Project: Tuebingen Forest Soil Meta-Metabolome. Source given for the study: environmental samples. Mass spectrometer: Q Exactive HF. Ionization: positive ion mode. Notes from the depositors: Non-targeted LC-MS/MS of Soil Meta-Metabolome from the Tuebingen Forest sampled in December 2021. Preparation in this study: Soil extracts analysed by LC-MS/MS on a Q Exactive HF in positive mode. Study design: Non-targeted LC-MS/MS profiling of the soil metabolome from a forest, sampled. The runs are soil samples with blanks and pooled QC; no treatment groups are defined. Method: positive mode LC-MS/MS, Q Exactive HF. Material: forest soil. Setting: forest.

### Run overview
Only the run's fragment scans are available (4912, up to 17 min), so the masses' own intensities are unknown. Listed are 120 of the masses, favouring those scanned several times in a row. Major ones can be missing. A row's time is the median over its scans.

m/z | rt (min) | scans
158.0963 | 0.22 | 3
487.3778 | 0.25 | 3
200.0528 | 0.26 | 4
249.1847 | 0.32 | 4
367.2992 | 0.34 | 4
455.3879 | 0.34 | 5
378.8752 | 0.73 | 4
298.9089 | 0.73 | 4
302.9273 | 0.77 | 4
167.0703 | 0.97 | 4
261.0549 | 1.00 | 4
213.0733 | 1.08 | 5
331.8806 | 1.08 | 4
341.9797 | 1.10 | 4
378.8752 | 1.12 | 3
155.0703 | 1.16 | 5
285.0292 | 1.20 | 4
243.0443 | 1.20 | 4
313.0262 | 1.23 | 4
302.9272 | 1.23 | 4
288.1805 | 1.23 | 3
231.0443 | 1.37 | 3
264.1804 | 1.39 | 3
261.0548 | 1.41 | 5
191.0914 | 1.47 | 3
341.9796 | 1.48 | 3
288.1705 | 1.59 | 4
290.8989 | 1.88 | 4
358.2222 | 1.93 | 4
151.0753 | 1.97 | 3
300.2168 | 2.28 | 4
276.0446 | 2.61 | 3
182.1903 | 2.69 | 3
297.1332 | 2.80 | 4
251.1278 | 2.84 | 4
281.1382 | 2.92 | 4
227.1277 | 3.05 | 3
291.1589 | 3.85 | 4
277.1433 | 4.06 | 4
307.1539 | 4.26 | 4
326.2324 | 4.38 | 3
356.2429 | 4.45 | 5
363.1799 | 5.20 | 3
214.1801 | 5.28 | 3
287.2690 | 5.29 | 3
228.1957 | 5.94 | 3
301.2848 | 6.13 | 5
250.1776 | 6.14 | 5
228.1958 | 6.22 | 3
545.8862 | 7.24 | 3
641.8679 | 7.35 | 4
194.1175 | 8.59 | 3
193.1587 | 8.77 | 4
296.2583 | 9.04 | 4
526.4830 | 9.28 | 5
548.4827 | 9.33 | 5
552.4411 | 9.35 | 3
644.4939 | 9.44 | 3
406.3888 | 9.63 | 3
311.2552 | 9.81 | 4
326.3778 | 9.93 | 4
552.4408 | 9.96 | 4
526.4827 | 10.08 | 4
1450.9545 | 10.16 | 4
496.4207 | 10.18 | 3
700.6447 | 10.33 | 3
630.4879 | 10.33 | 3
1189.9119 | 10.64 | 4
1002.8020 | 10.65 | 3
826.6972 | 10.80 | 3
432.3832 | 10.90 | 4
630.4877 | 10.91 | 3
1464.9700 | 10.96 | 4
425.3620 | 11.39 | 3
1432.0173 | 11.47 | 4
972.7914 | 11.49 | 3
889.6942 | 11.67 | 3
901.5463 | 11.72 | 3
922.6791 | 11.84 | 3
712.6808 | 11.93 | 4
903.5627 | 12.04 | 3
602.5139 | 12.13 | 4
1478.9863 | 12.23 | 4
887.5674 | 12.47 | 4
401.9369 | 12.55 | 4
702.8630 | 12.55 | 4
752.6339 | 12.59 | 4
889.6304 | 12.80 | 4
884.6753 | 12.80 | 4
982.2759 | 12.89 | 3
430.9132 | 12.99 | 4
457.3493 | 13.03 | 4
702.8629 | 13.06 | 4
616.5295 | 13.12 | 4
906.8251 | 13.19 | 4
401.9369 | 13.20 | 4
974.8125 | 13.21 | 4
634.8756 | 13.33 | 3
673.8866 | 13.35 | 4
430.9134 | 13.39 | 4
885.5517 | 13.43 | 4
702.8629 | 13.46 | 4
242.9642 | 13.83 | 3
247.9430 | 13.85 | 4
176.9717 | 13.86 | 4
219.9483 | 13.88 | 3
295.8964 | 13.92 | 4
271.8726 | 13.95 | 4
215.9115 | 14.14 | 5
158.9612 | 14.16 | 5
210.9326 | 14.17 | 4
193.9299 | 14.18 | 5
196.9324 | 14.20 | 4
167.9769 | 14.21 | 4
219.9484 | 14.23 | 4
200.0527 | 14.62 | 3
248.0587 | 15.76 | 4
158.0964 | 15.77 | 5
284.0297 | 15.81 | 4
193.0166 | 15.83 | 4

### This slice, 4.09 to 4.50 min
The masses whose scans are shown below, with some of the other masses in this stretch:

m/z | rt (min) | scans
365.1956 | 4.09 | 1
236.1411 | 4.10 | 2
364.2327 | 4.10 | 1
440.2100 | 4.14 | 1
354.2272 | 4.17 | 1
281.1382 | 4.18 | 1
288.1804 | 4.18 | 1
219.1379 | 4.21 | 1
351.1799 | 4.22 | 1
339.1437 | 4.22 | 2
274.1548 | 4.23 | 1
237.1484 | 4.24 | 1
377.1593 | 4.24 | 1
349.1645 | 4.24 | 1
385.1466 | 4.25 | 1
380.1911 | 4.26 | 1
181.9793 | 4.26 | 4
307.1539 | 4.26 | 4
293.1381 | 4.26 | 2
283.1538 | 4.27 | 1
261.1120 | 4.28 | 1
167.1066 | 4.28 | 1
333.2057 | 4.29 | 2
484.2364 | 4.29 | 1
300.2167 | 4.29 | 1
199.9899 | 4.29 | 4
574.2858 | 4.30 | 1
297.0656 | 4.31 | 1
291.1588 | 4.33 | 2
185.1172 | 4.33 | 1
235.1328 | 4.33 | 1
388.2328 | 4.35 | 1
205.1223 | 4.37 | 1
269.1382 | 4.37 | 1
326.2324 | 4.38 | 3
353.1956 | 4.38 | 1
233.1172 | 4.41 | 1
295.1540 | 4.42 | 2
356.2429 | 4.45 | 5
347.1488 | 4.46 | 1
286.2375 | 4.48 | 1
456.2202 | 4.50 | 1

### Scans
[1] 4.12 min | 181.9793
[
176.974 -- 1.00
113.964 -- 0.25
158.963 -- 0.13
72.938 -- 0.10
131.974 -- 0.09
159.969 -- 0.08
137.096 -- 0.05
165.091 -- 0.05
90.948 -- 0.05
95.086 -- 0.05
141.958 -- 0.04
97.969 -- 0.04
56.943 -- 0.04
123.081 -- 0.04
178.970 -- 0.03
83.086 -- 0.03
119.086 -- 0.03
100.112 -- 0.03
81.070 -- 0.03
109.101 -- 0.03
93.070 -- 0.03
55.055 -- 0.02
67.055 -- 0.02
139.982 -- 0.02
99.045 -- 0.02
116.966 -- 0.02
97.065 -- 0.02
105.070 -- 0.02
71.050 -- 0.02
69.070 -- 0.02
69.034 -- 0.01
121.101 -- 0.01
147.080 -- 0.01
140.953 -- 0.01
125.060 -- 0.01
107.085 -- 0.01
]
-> Reads as inorganic or metal-containing ion. Estimated probability 0.80.

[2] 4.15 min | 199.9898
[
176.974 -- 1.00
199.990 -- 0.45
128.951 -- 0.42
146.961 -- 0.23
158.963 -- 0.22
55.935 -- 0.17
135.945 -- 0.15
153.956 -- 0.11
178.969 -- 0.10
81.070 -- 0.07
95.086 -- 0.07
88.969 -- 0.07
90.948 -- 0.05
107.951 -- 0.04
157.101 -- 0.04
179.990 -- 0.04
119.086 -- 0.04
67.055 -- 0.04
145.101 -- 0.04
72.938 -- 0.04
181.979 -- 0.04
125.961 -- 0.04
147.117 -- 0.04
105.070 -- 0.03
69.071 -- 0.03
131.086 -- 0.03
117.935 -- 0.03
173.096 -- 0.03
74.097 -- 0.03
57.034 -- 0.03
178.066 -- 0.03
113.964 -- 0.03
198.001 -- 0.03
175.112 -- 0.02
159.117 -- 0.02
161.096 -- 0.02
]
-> Reads as inorganic or metal-containing ion. Estimated probability 0.80.

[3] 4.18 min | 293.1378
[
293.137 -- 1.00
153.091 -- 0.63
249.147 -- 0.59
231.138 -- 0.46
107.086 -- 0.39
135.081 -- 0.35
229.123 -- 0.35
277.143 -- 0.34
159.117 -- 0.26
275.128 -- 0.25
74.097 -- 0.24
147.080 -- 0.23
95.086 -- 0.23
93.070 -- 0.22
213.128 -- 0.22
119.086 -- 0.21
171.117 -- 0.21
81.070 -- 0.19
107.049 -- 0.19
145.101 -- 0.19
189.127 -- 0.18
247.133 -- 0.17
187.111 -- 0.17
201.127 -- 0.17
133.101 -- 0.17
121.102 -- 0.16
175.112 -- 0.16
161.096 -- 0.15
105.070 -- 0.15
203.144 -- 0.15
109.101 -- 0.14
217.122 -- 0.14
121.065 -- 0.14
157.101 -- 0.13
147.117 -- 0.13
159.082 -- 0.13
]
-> Neutral losses: H2O to 275.128, CH2O2 to 247.133, CH2O2 + H2O to 229.123, C6H10O4 to 147.080. Low-mass fragments fit 171.117 C13H15+, 159.117 C12H15+, 147.117 C11H15+, 145.101 C11H13+, 135.081 C9H11O+, 121.065 C8H9O+, 119.086 C9H11+, 109.101 C8H13+, 107.086 C8H11+, 107.049 C7H7O+, 105.070 C8H9+, 95.086 C7H11+, 93.070 C7H9+, 81.070 C6H9+, 74.097 C4H12N+. No confident formula. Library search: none.

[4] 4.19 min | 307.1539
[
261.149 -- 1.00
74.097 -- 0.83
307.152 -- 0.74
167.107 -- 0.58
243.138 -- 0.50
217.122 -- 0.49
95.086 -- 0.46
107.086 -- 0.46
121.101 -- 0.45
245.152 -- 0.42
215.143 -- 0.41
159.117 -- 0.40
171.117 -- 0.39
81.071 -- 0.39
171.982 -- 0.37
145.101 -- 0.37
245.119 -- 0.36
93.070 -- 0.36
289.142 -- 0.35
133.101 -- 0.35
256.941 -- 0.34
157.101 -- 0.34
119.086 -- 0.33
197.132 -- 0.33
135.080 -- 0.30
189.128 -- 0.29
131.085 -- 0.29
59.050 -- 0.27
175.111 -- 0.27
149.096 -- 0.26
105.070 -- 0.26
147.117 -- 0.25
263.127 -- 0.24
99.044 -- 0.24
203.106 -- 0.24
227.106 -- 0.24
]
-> Neutral losses: CH2O2 to 261.149, CH2O2 + H2O to 243.138, C5H8O4 to 175.111, C6H10O5 to 145.101. Low-mass fragments fit 159.117 C12H15+, 157.101 C12H13+, 145.101 C11H13+, 135.080 C9H11O+, 131.085 C10H11+, 119.086 C9H11+, 107.086 C8H11+, 105.070 C8H9+, 99.044 C5H7O2+, 95.086 C7H11+, 93.070 C7H9+, 74.097 C4H12N+. No confident formula. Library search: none.

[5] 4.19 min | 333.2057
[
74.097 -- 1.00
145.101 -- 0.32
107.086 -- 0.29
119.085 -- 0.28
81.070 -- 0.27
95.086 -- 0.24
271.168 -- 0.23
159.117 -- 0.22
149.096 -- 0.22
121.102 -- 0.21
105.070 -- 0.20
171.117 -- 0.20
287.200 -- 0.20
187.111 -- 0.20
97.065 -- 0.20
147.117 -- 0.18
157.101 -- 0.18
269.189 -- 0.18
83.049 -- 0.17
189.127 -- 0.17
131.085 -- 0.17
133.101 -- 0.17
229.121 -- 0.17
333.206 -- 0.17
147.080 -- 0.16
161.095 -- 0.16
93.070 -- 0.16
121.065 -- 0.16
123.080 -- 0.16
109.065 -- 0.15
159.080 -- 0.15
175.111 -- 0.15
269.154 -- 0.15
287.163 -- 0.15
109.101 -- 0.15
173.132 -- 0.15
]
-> Likely formula C20H28O4 ([M+H]+, ion C20H29O4+). Estimated probability 0.82.
Assigned peaks:
81.070 C6H9+
83.049 C5H7O+
93.070 C7H9+
95.086 C7H11+
97.065 C6H9O+
105.070 C8H9+
107.086 C8H11+
109.065 C7H9O+
109.101 C8H13+
119.085 C9H11+
121.065 C8H9O+
123.080 C8H11O+
131.085 C10H11+
145.101 C11H13+
147.080 C10H11O+
147.117 C11H15+
149.096 C10H13O+
157.101 C12H13+
159.080 C11H11O+
159.117 C12H15+
171.117 C13H15+
173.132 C13H17+
175.111 C12H15O+
187.111 C13H15O+
189.127 C13H17O+
269.154 C18H21O2+
333.206 precursor

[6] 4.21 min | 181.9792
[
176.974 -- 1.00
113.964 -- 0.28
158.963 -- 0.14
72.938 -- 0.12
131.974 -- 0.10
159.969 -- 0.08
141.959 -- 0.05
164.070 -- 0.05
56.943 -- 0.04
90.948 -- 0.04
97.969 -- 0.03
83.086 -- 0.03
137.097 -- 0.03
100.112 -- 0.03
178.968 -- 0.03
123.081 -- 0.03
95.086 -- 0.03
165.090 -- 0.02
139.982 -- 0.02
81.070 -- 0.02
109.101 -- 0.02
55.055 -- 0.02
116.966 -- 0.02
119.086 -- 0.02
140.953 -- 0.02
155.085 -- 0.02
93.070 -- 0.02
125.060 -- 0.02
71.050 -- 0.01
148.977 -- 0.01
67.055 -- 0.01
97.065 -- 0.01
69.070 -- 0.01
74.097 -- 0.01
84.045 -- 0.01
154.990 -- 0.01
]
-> Reads as inorganic or metal-containing ion. Estimated probability 0.80.

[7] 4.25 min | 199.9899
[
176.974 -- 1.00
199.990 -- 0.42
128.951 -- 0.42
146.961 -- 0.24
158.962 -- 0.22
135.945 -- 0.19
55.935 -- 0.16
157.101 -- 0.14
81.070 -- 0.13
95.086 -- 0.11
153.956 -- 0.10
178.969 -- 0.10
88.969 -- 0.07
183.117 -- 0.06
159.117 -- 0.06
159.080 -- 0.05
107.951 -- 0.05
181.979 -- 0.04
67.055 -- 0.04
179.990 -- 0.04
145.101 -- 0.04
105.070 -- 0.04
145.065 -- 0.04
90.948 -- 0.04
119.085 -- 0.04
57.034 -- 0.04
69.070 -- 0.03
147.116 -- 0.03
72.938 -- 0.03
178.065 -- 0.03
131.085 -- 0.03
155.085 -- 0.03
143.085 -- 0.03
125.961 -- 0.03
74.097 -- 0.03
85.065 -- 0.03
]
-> Reads as inorganic or metal-containing ion. Estimated probability 0.80.

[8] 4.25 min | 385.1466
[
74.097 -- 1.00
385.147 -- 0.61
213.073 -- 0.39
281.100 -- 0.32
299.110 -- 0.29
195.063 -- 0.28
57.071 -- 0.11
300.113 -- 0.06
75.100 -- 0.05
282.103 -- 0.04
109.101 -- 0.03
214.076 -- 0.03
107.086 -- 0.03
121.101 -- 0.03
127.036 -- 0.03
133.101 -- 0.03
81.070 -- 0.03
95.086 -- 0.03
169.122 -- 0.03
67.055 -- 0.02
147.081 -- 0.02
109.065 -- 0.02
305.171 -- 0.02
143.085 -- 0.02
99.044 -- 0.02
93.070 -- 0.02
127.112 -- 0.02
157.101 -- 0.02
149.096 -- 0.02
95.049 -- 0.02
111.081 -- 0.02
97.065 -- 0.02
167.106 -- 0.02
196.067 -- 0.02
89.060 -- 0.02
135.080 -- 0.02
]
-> Tentative composition C16H26NaO9+. Another ion of the same compound would help confirm this. Estimated probability 0.83.
Assigned peaks:
57.071 C4H9+
195.063 C8H12NaO4+
213.073 C8H14NaO5+
281.100 C12H18NaO6+
299.110 C12H20NaO7+
385.147 precursor

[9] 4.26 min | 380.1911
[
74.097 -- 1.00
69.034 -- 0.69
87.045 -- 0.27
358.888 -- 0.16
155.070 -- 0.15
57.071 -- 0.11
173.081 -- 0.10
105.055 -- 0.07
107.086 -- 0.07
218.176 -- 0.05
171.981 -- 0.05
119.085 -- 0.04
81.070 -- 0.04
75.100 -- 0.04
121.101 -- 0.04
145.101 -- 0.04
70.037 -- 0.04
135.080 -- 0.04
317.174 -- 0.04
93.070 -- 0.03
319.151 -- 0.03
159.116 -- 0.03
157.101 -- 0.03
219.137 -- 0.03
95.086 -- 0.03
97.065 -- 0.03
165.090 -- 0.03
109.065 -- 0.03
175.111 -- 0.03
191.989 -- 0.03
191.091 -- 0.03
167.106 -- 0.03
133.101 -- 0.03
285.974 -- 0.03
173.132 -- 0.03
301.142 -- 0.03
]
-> Tentative composition C16H30NO9+. Another ion of the same compound would help confirm this. Estimated probability 0.53.
Assigned peaks:
57.071 C4H9+
69.034 C4H5O+
81.070 C6H9+
87.045 C4H7O2+
105.055 C4H9O3+
107.086 C8H11+
119.085 C9H11+
155.070 C8H11O3+
173.081 C8H13O4+
218.176 C11H24NO3+

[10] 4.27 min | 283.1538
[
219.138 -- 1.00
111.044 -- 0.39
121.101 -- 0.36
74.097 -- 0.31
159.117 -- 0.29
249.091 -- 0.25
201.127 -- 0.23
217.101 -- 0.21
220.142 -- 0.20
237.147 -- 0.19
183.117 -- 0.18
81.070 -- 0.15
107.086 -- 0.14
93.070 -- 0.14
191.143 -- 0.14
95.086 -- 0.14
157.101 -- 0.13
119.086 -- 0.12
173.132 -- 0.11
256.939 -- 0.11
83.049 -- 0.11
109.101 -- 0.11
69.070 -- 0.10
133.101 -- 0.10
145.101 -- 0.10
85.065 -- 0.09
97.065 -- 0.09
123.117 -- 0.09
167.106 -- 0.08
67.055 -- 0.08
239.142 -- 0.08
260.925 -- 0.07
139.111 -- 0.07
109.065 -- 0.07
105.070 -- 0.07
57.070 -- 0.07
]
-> Likely formula C15H22O5 ([M+H]+, ion C15H23O5+). Estimated probability 0.90.
Assigned peaks:
57.070 C4H9+
67.055 C5H7+
69.070 C5H9+
81.070 C6H9+
83.049 C5H7O+
85.065 C5H9O+
93.070 C7H9+
95.086 C7H11+
97.065 C6H9O+
105.070 C8H9+
107.086 C8H11+
109.065 C7H9O+
109.101 C8H13+
111.044 C6H7O2+
119.086 C9H11+
123.117 C9H15+
139.111 C9H15O+
145.101 C11H13+
157.101 C12H13+
159.117 C12H15+
167.106 C10H15O2+
173.132 C13H17+
183.117 C14H15+
191.143 C13H19O+
201.127 C14H17O+
219.138 C14H19O2+

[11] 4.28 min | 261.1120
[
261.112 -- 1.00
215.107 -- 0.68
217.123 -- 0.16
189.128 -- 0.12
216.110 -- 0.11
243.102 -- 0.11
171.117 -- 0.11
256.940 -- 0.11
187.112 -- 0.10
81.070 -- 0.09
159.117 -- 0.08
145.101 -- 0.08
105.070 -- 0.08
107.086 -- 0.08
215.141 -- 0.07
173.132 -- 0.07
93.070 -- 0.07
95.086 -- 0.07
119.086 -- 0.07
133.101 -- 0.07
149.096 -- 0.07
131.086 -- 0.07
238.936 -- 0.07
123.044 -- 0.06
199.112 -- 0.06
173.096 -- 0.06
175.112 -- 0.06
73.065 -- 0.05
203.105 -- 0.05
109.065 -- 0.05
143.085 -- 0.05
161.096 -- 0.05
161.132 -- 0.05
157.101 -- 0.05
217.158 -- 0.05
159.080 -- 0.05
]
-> Composition C15H17O4+; not identified further. Estimated probability 1.00.
Assigned peaks:
73.065 C4H9O+
81.070 C6H9+
93.070 C7H9+
95.086 C7H11+
105.070 C8H9+
107.086 C8H11+
109.065 C7H9O+
119.086 C9H11+
123.044 C7H7O2+
131.086 C10H11+
143.085 C11H11+
145.101 C11H13+
149.096 C10H13O+
157.101 C12H13+
159.080 C11H11O+
159.117 C12H15+
161.096 C11H13O+
161.132 C12H17+
171.117 C13H15+
173.096 C12H13O+
173.132 C13H17+
175.112 C12H15O+
187.112 C13H15O+
189.128 C13H17O+
199.112 C14H15O+
215.107 C14H15O2+
217.123 C14H17O2+
243.102 C15H15O3+
261.112 precursor

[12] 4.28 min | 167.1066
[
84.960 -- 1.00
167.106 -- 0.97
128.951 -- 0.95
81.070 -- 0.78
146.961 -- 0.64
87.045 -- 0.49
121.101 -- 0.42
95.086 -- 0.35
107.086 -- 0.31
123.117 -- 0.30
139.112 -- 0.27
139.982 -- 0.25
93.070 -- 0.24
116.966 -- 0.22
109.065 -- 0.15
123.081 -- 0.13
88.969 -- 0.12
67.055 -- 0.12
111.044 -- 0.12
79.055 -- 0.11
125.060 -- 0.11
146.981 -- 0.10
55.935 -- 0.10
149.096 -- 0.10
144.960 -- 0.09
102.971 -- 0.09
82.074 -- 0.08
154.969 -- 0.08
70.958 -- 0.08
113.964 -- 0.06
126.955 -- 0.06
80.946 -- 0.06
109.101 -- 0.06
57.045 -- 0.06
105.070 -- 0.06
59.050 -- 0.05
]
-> Likely formula C10H14O2 ([M+H]+, ion C10H15O2+). Estimated probability 0.74.
Assigned peaks:
59.050 C3H7O+
67.055 C5H7+
79.055 C6H7+
81.070 C6H9+
87.045 C4H7O2+
93.070 C7H9+
95.086 C7H11+
105.070 C8H9+
107.086 C8H11+
109.065 C7H9O+
109.101 C8H13+
111.044 C6H7O2+
123.081 C8H11O+
123.117 C9H15+
125.060 C7H9O2+
139.112 C9H15O+
149.096 C10H13O+
167.106 precursor

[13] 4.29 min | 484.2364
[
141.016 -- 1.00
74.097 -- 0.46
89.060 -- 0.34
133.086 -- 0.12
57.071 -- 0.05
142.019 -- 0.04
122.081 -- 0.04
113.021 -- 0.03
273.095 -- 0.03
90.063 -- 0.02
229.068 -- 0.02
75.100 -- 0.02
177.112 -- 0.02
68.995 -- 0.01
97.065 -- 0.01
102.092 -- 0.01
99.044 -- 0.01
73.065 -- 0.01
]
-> Low-mass fragments fit 89.060 C4H9O2+, 74.097 C4H12N+. Often a marker: 89.060 (polyethylene glycol unit); isomers are possible. Candidate ion formulas, none certain: C18H39NNaO12+ 0.32. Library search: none.

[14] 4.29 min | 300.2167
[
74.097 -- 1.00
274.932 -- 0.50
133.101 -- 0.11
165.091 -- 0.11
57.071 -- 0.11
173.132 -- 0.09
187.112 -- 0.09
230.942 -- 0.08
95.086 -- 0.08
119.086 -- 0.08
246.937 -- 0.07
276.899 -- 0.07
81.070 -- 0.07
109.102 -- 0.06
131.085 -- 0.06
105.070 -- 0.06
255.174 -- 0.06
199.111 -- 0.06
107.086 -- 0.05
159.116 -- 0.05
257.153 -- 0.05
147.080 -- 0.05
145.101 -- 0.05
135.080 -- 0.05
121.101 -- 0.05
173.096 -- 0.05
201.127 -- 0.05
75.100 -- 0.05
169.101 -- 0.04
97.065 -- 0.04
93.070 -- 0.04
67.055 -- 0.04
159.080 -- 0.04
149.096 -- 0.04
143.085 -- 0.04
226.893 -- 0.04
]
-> Composition C16H30NO4+; not identified further. Estimated probability 0.99.
Assigned peaks:
57.071 C4H9+
67.055 C5H7+
81.070 C6H9+
93.070 C7H9+
95.086 C7H11+
97.065 C6H9O+
105.070 C8H9+
107.086 C8H11+
109.102 C8H13+
119.086 C9H11+
131.085 C10H11+
135.080 C9H11O+
143.085 C11H11+
145.101 C11H13+
147.080 C10H11O+
149.096 C10H13O+
159.116 C12H15+
165.091 C10H13O2+
169.101 C13H13+
173.132 C13H17+
187.112 C13H15O+
201.127 C14H17O+

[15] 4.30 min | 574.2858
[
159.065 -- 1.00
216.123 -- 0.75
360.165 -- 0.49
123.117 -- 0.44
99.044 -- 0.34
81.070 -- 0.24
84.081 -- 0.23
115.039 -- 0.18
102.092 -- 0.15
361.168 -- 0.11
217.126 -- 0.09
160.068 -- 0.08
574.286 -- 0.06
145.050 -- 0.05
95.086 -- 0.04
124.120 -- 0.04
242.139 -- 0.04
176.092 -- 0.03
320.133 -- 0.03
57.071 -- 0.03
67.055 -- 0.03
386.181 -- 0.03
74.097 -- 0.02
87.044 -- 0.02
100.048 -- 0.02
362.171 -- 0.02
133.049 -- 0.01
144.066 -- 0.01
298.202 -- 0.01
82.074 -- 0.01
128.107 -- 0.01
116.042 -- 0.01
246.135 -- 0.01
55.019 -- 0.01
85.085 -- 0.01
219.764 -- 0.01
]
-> Tentative composition C27H44NO12+. Estimated probability 0.78.
Assigned peaks:
81.070 C6H9+
84.081 C5H10N+
95.086 C7H11+
99.044 C5H7O2+
102.092 C5H12NO+
115.039 C5H7O3+
123.117 C9H15+
145.050 C6H9O4+
159.065 C7H11O4+
216.123 C10H18NO4+
574.286 precursor

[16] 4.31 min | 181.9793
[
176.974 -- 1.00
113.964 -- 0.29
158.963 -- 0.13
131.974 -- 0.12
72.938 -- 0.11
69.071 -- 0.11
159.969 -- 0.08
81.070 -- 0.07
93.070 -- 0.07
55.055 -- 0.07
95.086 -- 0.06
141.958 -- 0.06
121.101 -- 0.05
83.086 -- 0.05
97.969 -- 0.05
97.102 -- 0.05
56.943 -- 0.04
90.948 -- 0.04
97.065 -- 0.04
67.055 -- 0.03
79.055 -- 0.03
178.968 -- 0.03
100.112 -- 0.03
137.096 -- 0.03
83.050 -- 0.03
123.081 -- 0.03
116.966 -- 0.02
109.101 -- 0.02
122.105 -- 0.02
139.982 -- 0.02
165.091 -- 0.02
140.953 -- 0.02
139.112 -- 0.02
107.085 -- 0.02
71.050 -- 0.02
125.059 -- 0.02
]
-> Reads as inorganic or metal-containing ion. Estimated probability 0.80.

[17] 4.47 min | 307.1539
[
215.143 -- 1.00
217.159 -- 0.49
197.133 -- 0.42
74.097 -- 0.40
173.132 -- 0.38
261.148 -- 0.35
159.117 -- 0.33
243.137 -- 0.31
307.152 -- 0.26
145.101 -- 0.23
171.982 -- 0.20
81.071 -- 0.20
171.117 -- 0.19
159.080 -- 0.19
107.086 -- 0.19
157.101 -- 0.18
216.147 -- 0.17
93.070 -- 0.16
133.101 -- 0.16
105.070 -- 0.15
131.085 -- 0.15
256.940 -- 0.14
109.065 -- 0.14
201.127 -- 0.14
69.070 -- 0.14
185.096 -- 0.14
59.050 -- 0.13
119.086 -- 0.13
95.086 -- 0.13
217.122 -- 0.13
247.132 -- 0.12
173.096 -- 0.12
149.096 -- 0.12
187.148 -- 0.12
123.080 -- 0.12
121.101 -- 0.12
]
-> Likely formula C17H22O5 ([M+H]+, ion C17H23O5+). Estimated probability 0.71.
Assigned peaks:
59.050 C3H7O+
69.070 C5H9+
81.071 C6H9+
93.070 C7H9+
95.086 C7H11+
105.070 C8H9+
107.086 C8H11+
109.065 C7H9O+
119.086 C9H11+
123.080 C8H11O+
131.085 C10H11+
145.101 C11H13+
149.096 C10H13O+
157.101 C12H13+
159.080 C11H11O+
159.117 C12H15+
171.117 C13H15+
173.096 C12H13O+
173.132 C13H17+
185.096 C13H13O+
187.148 C14H19+
197.133 C15H17+
201.127 C14H17O+
215.143 C15H19O+
217.159 C15H21O+
261.148 C16H21O3+
307.152 precursor
Candidates for C17H22O5 [M+H]+, with the chance of each:
Tenulin, CC1CC2OC(=O)C3(C)C2C(OC3(C)O)C2(C)C(=O)C=CC12 0.19
CC1CCC23C4C(=O)OC2(C1)OC1OC(=O)C4C1(C)C3(C)C 0.07
CC(C)(C)C1C2OC(=O)C1C1(C)CC3OC34C(=O)OC2C14C 0.06
none of these 0.68

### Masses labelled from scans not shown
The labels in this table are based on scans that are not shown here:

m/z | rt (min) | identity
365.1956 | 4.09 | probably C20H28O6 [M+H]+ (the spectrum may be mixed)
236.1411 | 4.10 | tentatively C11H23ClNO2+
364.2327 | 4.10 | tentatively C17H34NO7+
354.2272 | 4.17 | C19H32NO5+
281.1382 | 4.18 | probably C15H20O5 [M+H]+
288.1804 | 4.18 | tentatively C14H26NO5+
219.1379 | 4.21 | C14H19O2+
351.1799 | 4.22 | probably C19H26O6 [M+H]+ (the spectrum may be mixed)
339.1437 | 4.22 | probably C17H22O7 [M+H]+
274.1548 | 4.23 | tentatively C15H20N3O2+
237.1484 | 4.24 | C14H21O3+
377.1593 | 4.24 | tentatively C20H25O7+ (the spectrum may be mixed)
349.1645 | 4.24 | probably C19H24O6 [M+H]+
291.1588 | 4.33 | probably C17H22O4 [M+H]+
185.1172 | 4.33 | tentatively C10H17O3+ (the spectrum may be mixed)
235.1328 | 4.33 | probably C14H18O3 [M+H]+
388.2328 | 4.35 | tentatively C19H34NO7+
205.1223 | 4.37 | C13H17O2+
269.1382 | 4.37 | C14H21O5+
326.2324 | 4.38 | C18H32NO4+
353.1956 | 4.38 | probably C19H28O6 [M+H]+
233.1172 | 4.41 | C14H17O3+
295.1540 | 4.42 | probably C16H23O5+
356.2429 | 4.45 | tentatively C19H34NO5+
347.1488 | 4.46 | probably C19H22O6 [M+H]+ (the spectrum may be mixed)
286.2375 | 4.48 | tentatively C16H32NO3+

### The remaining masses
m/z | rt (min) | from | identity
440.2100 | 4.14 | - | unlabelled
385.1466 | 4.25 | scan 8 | tentatively C16H26NaO9+
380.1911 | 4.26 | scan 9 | tentatively C16H30NO9+
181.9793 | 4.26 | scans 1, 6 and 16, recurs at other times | probably an inorganic or metal-containing ion (perhaps background, or a peak's tail)
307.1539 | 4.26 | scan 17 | probably C17H22O5 [M+H]+
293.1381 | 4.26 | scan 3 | unlabelled
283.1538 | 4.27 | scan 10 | probably C15H22O5 [M+H]+
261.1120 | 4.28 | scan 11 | C15H17O4+
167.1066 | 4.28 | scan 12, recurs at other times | probably C10H14O2 [M+H]+ (perhaps background, or a peak's tail)
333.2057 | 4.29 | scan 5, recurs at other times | probably C20H28O4 [M+H]+ (perhaps background, or a peak's tail)
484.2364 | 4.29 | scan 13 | unlabelled
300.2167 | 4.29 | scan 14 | C16H30NO4+
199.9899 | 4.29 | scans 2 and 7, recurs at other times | probably an inorganic or metal-containing ion (perhaps background, or a peak's tail)
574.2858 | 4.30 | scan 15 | tentatively C27H44NO12+
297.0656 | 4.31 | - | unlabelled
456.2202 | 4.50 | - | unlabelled